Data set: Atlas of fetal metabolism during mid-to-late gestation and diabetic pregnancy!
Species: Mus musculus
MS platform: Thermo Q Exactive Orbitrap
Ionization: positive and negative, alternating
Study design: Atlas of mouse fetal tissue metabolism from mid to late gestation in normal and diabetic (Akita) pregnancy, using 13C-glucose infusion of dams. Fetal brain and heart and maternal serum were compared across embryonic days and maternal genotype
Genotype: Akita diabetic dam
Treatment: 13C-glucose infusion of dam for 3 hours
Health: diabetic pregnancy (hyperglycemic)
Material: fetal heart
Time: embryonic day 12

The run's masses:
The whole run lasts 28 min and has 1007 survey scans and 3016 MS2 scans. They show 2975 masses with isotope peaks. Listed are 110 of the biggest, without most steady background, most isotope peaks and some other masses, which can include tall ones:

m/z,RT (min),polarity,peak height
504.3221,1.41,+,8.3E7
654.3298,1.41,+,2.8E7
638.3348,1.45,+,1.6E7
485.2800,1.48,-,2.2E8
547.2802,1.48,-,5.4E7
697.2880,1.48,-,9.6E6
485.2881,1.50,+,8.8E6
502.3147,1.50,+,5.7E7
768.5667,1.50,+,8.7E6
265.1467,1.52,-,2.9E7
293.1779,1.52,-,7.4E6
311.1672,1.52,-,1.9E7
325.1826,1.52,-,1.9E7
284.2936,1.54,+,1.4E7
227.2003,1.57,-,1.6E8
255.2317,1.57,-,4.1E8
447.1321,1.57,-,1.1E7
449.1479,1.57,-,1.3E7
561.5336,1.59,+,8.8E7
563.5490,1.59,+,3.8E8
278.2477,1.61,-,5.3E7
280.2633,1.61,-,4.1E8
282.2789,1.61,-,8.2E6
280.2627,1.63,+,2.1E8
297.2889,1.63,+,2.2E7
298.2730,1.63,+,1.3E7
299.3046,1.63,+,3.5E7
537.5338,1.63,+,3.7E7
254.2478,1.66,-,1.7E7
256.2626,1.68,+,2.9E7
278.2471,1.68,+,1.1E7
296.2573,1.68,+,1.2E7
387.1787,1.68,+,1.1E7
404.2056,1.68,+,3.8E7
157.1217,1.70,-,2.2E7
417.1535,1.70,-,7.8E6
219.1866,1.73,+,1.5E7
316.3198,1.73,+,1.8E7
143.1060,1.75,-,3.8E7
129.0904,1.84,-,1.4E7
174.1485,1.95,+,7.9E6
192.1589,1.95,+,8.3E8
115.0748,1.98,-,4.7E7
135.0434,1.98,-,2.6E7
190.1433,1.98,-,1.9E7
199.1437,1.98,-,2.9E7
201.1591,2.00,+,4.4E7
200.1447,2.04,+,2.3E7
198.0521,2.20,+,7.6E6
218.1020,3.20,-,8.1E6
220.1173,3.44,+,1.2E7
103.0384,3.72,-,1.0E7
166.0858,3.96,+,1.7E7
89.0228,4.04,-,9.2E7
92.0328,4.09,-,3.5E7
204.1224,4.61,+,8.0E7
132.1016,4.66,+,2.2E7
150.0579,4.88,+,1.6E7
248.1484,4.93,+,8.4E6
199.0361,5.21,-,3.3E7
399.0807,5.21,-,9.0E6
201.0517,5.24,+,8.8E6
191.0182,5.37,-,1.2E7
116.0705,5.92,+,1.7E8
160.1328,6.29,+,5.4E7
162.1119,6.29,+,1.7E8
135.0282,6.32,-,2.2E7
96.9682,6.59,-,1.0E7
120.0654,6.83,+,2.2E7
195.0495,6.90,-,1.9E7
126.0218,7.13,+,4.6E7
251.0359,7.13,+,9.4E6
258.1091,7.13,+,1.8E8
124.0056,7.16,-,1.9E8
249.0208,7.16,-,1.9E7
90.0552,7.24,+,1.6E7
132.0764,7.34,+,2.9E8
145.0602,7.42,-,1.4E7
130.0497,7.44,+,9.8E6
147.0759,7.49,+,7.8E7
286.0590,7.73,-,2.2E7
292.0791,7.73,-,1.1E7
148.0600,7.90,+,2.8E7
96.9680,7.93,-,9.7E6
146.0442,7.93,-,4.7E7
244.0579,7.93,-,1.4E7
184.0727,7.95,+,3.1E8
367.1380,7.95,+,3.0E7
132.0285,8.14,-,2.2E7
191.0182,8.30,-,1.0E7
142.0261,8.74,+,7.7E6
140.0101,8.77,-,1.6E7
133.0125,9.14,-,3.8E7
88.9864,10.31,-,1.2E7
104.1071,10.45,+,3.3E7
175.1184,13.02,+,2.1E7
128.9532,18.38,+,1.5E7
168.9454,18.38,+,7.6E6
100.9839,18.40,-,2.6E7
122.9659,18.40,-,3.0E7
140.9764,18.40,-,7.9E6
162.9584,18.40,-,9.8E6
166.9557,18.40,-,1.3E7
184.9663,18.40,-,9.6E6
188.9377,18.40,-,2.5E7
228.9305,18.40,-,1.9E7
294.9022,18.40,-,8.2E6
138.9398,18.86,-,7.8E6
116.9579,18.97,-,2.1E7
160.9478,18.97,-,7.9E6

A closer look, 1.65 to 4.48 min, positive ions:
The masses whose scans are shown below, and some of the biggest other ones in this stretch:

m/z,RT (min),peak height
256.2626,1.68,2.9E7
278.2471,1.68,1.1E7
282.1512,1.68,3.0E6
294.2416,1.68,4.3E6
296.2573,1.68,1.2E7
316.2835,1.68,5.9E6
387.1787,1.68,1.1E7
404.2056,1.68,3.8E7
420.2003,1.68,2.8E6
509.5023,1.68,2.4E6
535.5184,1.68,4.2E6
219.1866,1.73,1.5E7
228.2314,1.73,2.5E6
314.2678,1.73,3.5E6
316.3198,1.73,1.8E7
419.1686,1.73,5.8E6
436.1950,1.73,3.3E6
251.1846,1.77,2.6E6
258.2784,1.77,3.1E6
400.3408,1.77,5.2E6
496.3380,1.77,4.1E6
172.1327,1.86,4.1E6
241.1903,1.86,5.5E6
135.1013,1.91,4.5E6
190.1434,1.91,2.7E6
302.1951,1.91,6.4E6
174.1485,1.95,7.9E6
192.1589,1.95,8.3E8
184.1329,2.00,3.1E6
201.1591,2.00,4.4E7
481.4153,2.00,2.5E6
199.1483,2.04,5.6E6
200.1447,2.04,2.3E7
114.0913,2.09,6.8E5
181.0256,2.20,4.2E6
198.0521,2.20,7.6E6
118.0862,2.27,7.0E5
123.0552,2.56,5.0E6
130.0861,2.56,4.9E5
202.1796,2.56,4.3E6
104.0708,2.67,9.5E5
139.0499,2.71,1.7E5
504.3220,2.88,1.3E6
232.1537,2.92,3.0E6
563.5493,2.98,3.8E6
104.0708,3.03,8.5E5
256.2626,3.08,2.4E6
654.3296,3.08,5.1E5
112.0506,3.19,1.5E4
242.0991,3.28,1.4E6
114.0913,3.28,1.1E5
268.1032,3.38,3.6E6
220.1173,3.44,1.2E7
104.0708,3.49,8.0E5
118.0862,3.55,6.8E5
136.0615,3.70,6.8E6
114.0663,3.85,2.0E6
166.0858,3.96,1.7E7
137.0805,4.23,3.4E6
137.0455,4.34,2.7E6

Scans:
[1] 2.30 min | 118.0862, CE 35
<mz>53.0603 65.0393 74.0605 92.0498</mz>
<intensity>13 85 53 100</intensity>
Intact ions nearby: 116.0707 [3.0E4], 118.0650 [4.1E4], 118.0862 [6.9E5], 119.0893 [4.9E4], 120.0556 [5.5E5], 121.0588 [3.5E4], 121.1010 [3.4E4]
Tentative composition C5H12NO2+. Estimated probability 0.78.
Peak assignments:
  m/z 74.0605 C3H8NO+ (C2H4O lost)
  m/z 65.0393 C5H5+ (2 H2O + NH3 lost)

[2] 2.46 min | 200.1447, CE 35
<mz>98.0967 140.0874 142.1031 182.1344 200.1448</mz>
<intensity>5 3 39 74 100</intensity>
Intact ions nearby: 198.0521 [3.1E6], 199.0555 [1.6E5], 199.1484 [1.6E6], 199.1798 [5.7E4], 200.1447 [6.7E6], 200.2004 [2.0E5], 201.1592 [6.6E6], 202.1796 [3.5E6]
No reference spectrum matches. No confident formula. Losses from the precursor: H2O to 182.1344.

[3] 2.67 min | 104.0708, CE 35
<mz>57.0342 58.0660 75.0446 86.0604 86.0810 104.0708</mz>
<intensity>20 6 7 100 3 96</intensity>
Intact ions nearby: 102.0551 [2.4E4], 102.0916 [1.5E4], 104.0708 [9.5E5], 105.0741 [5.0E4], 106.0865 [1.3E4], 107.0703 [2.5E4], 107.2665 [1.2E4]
[M+H]+ of C4H9NO2; a weak lead is 3-aminoisobutanoic acid, CC(CN)C(=O)O or something close to it. Estimated probability 0.70.
Peak assignments:
  m/z 104.0708 precursor
  m/z 86.0604 C4H8NO+ (H2O lost)
  m/z 75.0446 C3H7O2+ (CH3N lost)
  m/z 58.0660 C3H8N+ (CH2O2 lost)
  m/z 57.0342 C3H5O+ (CH5NO lost)
Candidates for C4H9NO2 [M+H]+, with the chance of each:
  3-aminoisobutanoic acid, CC(CN)C(=O)O, p=0.40
  something else, p=0.60

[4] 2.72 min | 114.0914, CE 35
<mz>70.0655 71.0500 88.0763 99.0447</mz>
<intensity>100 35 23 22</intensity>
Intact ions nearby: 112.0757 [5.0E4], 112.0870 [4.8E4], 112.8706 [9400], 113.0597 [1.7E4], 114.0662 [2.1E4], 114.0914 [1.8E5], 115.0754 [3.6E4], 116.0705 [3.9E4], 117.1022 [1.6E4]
Ion C6H12NO+, likely [M+H]+ of C6H11NO; structure open. Estimated probability 0.83.
Peak assignments:
  m/z 88.0763 C4H10NO+ (C2H2 lost)
  m/z 71.0500 C4H7O+ (C2H5N lost)
  m/z 70.0655 C4H8N+ (C2H4O lost)

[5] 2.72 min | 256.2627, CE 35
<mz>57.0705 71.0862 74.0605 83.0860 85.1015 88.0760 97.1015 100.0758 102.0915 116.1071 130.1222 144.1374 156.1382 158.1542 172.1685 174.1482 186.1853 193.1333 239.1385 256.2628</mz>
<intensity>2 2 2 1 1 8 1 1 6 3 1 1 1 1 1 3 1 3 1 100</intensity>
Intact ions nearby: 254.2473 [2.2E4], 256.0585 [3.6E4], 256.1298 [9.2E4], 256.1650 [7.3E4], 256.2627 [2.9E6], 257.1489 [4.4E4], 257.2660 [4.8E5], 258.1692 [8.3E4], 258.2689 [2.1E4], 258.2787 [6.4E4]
[M+H]+ of C16H33NO; probably Palmitamide, CCCCCCCCCCCCCCCC(N)=O or a near isomer. Estimated probability 0.88. Class: Fatty Acyls.
Peak assignments:
  m/z 256.2628 precursor
  m/z 186.1853 C11H24NO+ (C5H10 lost)
  m/z 158.1542 C9H20NO+ (C7H14 lost)
  m/z 156.1382 C9H18NO+
  m/z 130.1222 C7H16NO+
  m/z 116.1071 C6H14NO+
  m/z 102.0915 C5H12NO+
  m/z 100.0758 C5H10NO+
  m/z 97.1015 C7H13+
  m/z 88.0760 C4H10NO+
  m/z 85.1015 C6H13+
  m/z 83.0860 C6H11+
  m/z 74.0605 C3H8NO+
  m/z 71.0862 C5H11+
  m/z 57.0705 C4H9+

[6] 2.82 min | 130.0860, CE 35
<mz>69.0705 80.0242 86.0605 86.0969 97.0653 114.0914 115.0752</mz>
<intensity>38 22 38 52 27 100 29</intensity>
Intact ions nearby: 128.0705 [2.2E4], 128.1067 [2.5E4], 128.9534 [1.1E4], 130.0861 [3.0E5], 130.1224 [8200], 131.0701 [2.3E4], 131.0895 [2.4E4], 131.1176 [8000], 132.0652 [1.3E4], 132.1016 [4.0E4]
Tentative composition C6H12NO2+.

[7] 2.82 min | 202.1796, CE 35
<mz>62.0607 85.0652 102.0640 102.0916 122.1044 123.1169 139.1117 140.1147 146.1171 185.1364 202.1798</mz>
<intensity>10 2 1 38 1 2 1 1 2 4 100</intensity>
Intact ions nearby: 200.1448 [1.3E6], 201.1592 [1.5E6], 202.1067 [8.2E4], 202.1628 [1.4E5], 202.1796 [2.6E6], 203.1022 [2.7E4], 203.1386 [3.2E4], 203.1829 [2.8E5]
[M+H]+ of C11H23NO2, probably 4-Hydroxy-1-(2-hydroxyethyl)-2,2,6,6-tetramethylpiperidine, CC1(C)CC(O)CC(C)(C)N1CCO. Estimated probability 0.78. Class: Piperidines.
Peak assignments:
  m/z 202.1798 precursor
  m/z 146.1171 C7H16NO2+ (C4H8 lost)
  m/z 123.1169 C9H15+
  m/z 102.0916 C5H12NO+
  m/z 85.0652 C5H9O+
  m/z 62.0607 C2H8NO+
Candidates for C11H23NO2 [M+H]+, with the chance of each:
  4-Hydroxy-1-(2-hydroxyethyl)-2,2,6,6-tetramethylpiperidine, CC1(C)CC(O)CC(C)(C)N1CCO, p=0.78
  1-(2-hydroxyethyl)-2,2,5,6-tetramethylpiperidin-4-ol, CC1C(O)CC(C)(C)N(CCO)C1C, p=0.04
  1-(2-hydroxyethyl)-2,2,5,5-tetramethylpiperidin-4-ol, CC1(C)CN(CCO)C(C)(C)CC1O, p=0.04
  something else, p=0.14

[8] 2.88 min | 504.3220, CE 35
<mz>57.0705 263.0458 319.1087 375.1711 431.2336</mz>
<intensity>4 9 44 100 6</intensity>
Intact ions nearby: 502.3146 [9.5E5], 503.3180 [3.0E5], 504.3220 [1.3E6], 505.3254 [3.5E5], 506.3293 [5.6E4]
[M+NH4]+ of C29H43O4P; best candidate, uncertain: CC(C)(C)c1cc2c(c(C(C)(C)C)c1)OP(=O)(O)Oc1c(cc(C(C)(C)C)cc1C(C)(C)C)C2. Estimated probability 0.61.
Peak assignments:
  m/z 431.2336 C25H36O4P+ (C4H11N lost)
  m/z 375.1711 C21H28O4P+
  m/z 319.1087 C17H20O4P+
  m/z 263.0458 C13H12O4P+
  m/z 57.0705 C4H9+
Candidates for C29H43O4P [M+NH4]+, with the chance of each:
  CC(C)(C)c1cc2c(c(C(C)(C)C)c1)OP(=O)(O)Oc1c(cc(C(C)(C)C)cc1C(C)(C)C)C2, p=0.61
  something else, p=0.39

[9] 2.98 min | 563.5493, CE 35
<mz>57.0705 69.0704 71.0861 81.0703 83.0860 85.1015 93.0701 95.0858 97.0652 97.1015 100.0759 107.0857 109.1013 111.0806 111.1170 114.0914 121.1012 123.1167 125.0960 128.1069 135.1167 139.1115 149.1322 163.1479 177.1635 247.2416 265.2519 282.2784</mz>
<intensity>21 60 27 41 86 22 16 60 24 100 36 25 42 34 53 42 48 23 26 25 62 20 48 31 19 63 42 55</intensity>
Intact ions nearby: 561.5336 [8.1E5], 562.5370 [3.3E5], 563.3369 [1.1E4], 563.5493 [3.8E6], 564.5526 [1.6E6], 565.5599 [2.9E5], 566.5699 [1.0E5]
Ion formula C36H71N2O2+; adduct and structure open. A better scan would help confirm this. Estimated probability 0.98.
Peak assignments:
  m/z 282.2784 C18H36NO+
  m/z 265.2519 C18H33O+
  m/z 247.2416 C18H31+
  m/z 177.1635 C13H21+
  m/z 163.1479 C12H19+
  m/z 149.1322 C11H17+
  m/z 139.1115 C9H15O+
  m/z 135.1167 C10H15+
  m/z 128.1069 C7H14NO+
  m/z 125.0960 C8H13O+
  m/z 123.1167 C9H15+
  m/z 121.1012 C9H13+
  m/z 114.0914 C6H12NO+
  m/z 111.1170 C8H15+
  m/z 111.0806 C7H11O+
  m/z 109.1013 C8H13+
  m/z 107.0857 C8H11+
  m/z 100.0759 C5H10NO+
  m/z 97.1015 C7H13+
  m/z 97.0652 C6H9O+
  m/z 95.0858 C7H11+
  m/z 93.0701 C7H9+
  m/z 85.1015 C6H13+
  m/z 83.0860 C6H11+
  m/z 81.0703 C6H9+
  m/z 71.0861 C5H11+
  m/z 69.0704 C5H9+
  m/z 57.0705 C4H9+

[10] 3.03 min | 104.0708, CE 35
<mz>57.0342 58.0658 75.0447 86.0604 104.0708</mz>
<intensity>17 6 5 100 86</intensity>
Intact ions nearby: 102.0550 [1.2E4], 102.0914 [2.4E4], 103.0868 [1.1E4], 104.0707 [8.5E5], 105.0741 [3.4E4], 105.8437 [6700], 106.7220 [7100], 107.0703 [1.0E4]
[M+H]+ of C4H9NO2; a weak lead is 3-aminoisobutanoic acid, CC(CN)C(=O)O or something close to it. Estimated probability 0.70.
Peak assignments:
  m/z 104.0708 precursor
  m/z 86.0604 C4H8NO+ (H2O lost)
  m/z 75.0447 C3H7O2+ (CH3N lost)
  m/z 58.0658 C3H8N+ (CH2O2 lost)
  m/z 57.0342 C3H5O+ (CH5NO lost)
Candidates for C4H9NO2 [M+H]+, with the chance of each:
  3-aminoisobutanoic acid, CC(CN)C(=O)O, p=0.40
  something else, p=0.60

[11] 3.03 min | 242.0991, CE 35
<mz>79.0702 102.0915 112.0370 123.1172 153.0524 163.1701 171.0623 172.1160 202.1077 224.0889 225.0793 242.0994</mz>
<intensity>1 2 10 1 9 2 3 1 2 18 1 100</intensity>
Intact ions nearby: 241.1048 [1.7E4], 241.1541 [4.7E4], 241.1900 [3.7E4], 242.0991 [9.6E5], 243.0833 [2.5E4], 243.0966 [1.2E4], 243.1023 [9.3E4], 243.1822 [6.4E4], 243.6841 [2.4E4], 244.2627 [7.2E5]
[M+Na]+ of C9H17NO5, probably pantothenic acid, CC(C)(CO)C(O)C(=O)NCCC(=O)O. Estimated probability 0.83.
Peak assignments:
  m/z 242.0994 precursor
  m/z 224.0889 C9H15NNaO4+ (H2O lost)
  m/z 202.1077 C9H16NO4+ (HNaO lost)
  m/z 171.0623 C6H12NaO4+ (C3H5NO lost)
  m/z 153.0524 C6H10NaO3+ (C3H7NO2 lost)
  m/z 112.0370 C3H7NNaO2+
  m/z 102.0915 C5H12NO+
Candidates for C9H17NO5 [M+Na]+, with the chance of each:
  pantothenic acid, CC(C)(CO)C(O)C(=O)NCCC(=O)O, p=0.83
  something else, p=0.17

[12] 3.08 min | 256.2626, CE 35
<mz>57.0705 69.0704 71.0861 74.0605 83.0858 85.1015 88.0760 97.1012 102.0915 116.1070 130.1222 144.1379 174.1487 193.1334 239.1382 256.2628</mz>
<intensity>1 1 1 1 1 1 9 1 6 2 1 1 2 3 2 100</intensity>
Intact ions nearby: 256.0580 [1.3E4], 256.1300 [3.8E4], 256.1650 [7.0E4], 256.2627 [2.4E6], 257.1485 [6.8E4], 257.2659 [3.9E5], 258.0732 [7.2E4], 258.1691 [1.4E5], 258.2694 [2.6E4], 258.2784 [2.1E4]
[M+H]+ of C16H33NO; probably Palmitamide, CCCCCCCCCCCCCCCC(N)=O or a near isomer. Estimated probability 0.88. Class: Fatty Acyls.
Peak assignments:
  m/z 256.2628 precursor
  m/z 144.1379 C8H18NO+
  m/z 130.1222 C7H16NO+
  m/z 116.1070 C6H14NO+
  m/z 102.0915 C5H12NO+
  m/z 97.1012 C7H13+
  m/z 88.0760 C4H10NO+
  m/z 85.1015 C6H13+
  m/z 83.0858 C6H11+
  m/z 74.0605 C3H8NO+
  m/z 71.0861 C5H11+
  m/z 69.0704 C5H9+
  m/z 57.0705 C4H9+

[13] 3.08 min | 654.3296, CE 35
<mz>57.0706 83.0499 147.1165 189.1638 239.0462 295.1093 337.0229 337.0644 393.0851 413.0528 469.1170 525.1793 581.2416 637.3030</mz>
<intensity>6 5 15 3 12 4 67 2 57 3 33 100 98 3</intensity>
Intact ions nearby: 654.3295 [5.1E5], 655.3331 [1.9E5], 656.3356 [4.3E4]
[M+NH4]+ of C33H50O8P2, probably CC(C)(C)c1ccc(OP2(=O)OCC3(CO2)COP(=O)(Oc2ccc(C(C)(C)C)cc2C(C)(C)C)OC3)c(C(C)(C)C)c1. Estimated probability 0.72. Class: Organic phosphoric acids and derivatives.
Peak assignments:
  m/z 581.2416 C29H43O8P2+ (C4H11N lost)
  m/z 525.1793 C25H35O8P2+
  m/z 469.1170 C21H27O8P2+
  m/z 393.0851 C15H23O8P2+
  m/z 337.0229 C11H15O8P2+
  m/z 239.0462 C11H12O4P+
  m/z 147.1165 C11H15+
  m/z 83.0499 C5H7O+
  m/z 57.0706 C4H9+ (*C(C)(C)C)
Candidates for C33H50O8P2 [M+NH4]+, with the chance of each:
  CC(C)(C)c1ccc(OP2(=O)OCC3(CO2)COP(=O)(Oc2ccc(C(C)(C)C)cc2C(C)(C)C)OC3)c(C(C)(C)C)c1, p=0.72
  something else, p=0.28

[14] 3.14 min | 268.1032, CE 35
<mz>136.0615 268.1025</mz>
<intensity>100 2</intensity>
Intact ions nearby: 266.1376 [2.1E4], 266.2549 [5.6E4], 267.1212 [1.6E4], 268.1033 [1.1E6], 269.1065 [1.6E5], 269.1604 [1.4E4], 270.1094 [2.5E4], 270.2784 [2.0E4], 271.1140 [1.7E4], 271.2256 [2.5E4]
Ion C10H14N5O4+, likely [M+H]+ of C10H13N5O4; structure open. Estimated probability 0.72.
Peak assignments:
  m/z 268.1025 precursor
  m/z 136.0615 C5H6N5+
Candidates for C10H13N5O4 [M+H]+, with the chance of each:
  Adenosine, Nc1ncnc2c1ncn2C1OC(CO)C(O)C1O, p=0.27
  2-(hydroxymethyl)-5-(2-imino-1H-purin-9-yl)oxolane-3,4-diol, N=c1nc2c(c[nH]1)ncn2C1OC(CO)C(O)C1O, p=0.06
  something else, p=0.67

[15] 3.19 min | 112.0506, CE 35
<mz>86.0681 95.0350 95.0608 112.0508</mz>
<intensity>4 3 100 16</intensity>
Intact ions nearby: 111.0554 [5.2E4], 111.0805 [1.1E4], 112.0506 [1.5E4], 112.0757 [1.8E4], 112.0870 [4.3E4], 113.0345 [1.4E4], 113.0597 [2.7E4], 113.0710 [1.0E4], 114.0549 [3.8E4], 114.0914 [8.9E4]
Ion formula C4H6N3O+; adduct and structure open. A better scan would help confirm this. Some main peaks are unassigned, so the spectrum may be mixed. The spectrum may be mixed.

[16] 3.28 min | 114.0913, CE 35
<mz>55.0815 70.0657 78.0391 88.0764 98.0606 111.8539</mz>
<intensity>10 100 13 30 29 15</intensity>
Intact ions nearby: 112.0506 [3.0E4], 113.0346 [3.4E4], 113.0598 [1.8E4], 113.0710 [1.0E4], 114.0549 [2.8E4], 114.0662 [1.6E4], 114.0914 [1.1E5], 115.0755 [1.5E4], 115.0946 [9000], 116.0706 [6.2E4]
Tentative composition C6H12NO+. Estimated probability 0.90.
Peak assignments:
  m/z 98.0606 C5H8NO+ (CH4 lost)
  m/z 88.0764 C4H10NO+ (C2H2 lost)
  m/z 70.0657 C4H8N+ (C2H4O lost)
Candidates for C6H11NO [M+H]+, with the chance of each:
  2,4,5-trimethyl-2,5-dihydro-1,3-oxazole, CC1=NC(C)OC1C, p=0.28
  something else, p=0.72

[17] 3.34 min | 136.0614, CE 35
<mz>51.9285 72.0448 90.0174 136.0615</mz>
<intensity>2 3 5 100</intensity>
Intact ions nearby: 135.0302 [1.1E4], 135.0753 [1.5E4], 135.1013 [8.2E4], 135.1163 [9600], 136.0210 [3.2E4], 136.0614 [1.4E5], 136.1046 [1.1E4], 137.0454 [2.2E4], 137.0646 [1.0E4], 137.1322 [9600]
Tentative composition C5H6N5+.

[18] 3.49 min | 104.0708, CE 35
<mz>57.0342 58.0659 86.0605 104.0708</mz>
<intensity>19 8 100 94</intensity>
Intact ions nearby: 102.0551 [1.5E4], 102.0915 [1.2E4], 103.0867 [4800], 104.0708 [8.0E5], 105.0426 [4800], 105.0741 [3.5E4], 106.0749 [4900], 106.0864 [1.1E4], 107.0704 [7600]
[M+H]+ of C4H9NO2; a weak lead is 3-aminoisobutanoic acid, CC(CN)C(=O)O or something close to it. Estimated probability 0.70.
Peak assignments:
  m/z 104.0708 precursor
  m/z 86.0605 C4H8NO+ (H2O lost)
  m/z 58.0659 C3H8N+ (CH2O2 lost)
  m/z 57.0342 C3H5O+ (CH5NO lost)
Candidates for C4H9NO2 [M+H]+, with the chance of each:
  3-aminoisobutanoic acid, CC(CN)C(=O)O, p=0.40
  something else, p=0.60

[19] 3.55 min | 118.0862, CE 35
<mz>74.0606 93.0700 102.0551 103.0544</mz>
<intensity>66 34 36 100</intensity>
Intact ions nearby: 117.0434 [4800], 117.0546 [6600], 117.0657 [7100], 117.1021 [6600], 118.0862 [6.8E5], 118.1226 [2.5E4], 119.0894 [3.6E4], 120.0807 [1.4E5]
Ion formula C5H12NO2+; adduct and structure open. Some main peaks are unassigned, so the spectrum may be mixed.

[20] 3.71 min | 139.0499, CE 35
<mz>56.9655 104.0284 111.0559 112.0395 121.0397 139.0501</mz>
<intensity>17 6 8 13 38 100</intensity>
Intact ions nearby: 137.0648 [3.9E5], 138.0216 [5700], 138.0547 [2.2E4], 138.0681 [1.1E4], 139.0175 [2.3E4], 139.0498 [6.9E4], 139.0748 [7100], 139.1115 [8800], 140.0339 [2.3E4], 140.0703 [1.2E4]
Ion C6H7N2O2+, likely [M+H]+ of C6H6N2O2; structure open. Estimated probability 0.84.
Peak assignments:
  m/z 139.0501 precursor
  m/z 121.0397 C6H5N2O+ (H2O lost)
  m/z 112.0395 C5H6NO2+ (HCN lost)
  m/z 111.0559 C5H7N2O+ (CO lost)
Candidates for C6H6N2O2 [M+H]+, with the chance of each:
  2-aminonicotinic acid, Nc1ncccc1C(=O)O, p=0.25
  5H-1,3-diazepine-6-carboxylic acid, O=C(O)C1=CN=CN=CC1, p=0.05
  something else, p=0.70

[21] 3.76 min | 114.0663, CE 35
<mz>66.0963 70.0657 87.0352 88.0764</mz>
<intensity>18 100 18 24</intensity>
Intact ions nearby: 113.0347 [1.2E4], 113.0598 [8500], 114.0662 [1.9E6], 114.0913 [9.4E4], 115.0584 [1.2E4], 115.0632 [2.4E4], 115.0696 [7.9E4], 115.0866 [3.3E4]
Tentative composition C4H8N3O+. A better scan would help confirm this.

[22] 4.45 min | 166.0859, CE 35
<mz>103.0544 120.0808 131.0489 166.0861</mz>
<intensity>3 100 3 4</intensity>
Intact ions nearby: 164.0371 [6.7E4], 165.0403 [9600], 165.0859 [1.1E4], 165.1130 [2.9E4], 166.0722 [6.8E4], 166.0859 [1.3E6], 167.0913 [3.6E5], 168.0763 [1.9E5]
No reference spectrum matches. No confident formula. Losses from the precursor: CH2O2 to 120.0808. Low-mass fragments fit 120.0808 C8H10N+. Commonly read as 120.0808 (phenylalanine immonium), though other structures fit.

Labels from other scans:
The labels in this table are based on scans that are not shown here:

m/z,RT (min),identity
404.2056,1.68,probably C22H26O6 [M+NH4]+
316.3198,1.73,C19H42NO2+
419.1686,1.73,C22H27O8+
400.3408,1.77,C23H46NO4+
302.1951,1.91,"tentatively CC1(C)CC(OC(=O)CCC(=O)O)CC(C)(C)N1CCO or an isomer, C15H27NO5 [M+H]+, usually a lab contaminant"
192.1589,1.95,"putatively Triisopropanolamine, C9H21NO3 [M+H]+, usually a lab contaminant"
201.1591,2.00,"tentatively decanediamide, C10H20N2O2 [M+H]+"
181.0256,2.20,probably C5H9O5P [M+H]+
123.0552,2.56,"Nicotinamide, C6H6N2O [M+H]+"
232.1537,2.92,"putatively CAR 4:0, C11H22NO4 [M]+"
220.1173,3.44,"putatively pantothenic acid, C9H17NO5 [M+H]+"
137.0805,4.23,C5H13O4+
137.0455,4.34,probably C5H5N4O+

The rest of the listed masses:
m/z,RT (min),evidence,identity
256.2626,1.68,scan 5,"likely Palmitamide or an isomer, C16H33NO [M+H]+, usually a lab contaminant"
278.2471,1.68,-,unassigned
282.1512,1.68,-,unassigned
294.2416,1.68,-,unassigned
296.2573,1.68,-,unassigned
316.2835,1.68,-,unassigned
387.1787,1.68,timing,probably [M+H]+ of the molecule that gives 404.2056 (C22H26O6)
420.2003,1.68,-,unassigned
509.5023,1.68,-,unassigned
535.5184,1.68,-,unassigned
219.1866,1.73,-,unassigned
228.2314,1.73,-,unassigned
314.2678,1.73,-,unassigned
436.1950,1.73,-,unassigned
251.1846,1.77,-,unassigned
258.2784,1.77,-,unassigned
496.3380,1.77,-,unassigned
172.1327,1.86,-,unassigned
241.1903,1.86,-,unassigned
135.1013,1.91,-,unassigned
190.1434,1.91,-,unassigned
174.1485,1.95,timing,"probably [M+H-H2O]+ of the molecule that gives 192.1589 (putatively Triisopropanolamine), usually a lab contaminant"
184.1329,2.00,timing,probably [M+H-NH3]+ of the molecule that gives 201.1591 (tentatively decanediamide)
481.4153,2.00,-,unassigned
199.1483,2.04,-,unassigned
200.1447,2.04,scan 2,unassigned
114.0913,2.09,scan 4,probably C6H11NO [M+H]+
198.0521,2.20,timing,probably [M+NH4]+ of the molecule that gives 181.0256 (C5H9O5P)
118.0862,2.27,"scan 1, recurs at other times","tentatively C5H12NO2+ (perhaps background, or a peak's tail)"
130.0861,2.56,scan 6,tentatively C6H12NO2+
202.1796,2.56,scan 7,"likely 4-Hydroxy-1-(2-hydroxyethyl)-2,2,6,6-tetramethylpiperidine, C11H23NO2 [M+H]+, usually a lab contaminant"
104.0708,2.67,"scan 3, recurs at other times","tentatively 3-aminoisobutanoic acid or an isomer, C4H9NO2 [M+H]+ (perhaps background, or a peak's tail)"
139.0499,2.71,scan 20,probably C6H6N2O2 [M+H]+
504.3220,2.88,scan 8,"tentatively CC(C)(C)c1cc2c(c(C(C)(C)C)c1)OP(=O)(O)Oc1c(cc(C(C)(C)C)cc1C(C)(C)C)C2, C29H43O4P [M+NH4]+, usually a lab contaminant"
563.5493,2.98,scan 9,probably C36H71N2O2+
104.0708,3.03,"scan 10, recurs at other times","tentatively 3-aminoisobutanoic acid or an isomer, C4H9NO2 [M+H]+ (perhaps background, or a peak's tail)"
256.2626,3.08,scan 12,"likely Palmitamide or an isomer, C16H33NO [M+H]+, usually a lab contaminant"
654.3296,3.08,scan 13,"likely CC(C)(C)c1ccc(OP2(=O)OCC3(CO2)COP(=O)(Oc2ccc(C(C)(C)C)cc2C(C)(C)C)OC3)c(C(C)(C)C)c1, C33H50O8P2 [M+NH4]+, usually a lab contaminant"
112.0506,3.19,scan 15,probably C4H6N3O+ (the spectrum may be mixed)
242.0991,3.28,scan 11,"likely pantothenic acid, C9H17NO5 [M+Na]+"
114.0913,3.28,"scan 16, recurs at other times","tentatively C6H12NO+ (perhaps background, or a peak's tail)"
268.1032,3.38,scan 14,probably C10H13N5O4 [M+H]+
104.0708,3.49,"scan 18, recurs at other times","tentatively 3-aminoisobutanoic acid or an isomer, C4H9NO2 [M+H]+ (perhaps background, or a peak's tail)"
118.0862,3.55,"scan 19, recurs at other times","probably C5H12NO2+ (the spectrum may be mixed) (perhaps background, or a peak's tail)"
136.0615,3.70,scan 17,tentatively C5H6N5+
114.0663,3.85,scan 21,tentatively C4H8N3O+
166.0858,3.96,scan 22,unassigned

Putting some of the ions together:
- At 1.68 min, 2 masses probably come from one molecule, C22H26O6: 404.2056 [M+NH4]+ and 387.1787 [M+H]+.
- At 1.95 min, 2 masses probably come from one molecule, putatively Triisopropanolamine (C9H21NO3), usually a lab contaminant: 192.1589 [M+H]+ and 174.1485 [M+H-H2O]+.
- At 2.00 min, 2 masses probably come from one molecule, tentatively decanediamide (C10H20N2O2): 201.1591 [M+H]+ and 184.1329 [M+H-NH3]+.
- At 2.20 min, 2 masses probably come from one molecule, C5H9O5P: 181.0256 [M+H]+ and 198.0521 [M+NH4]+.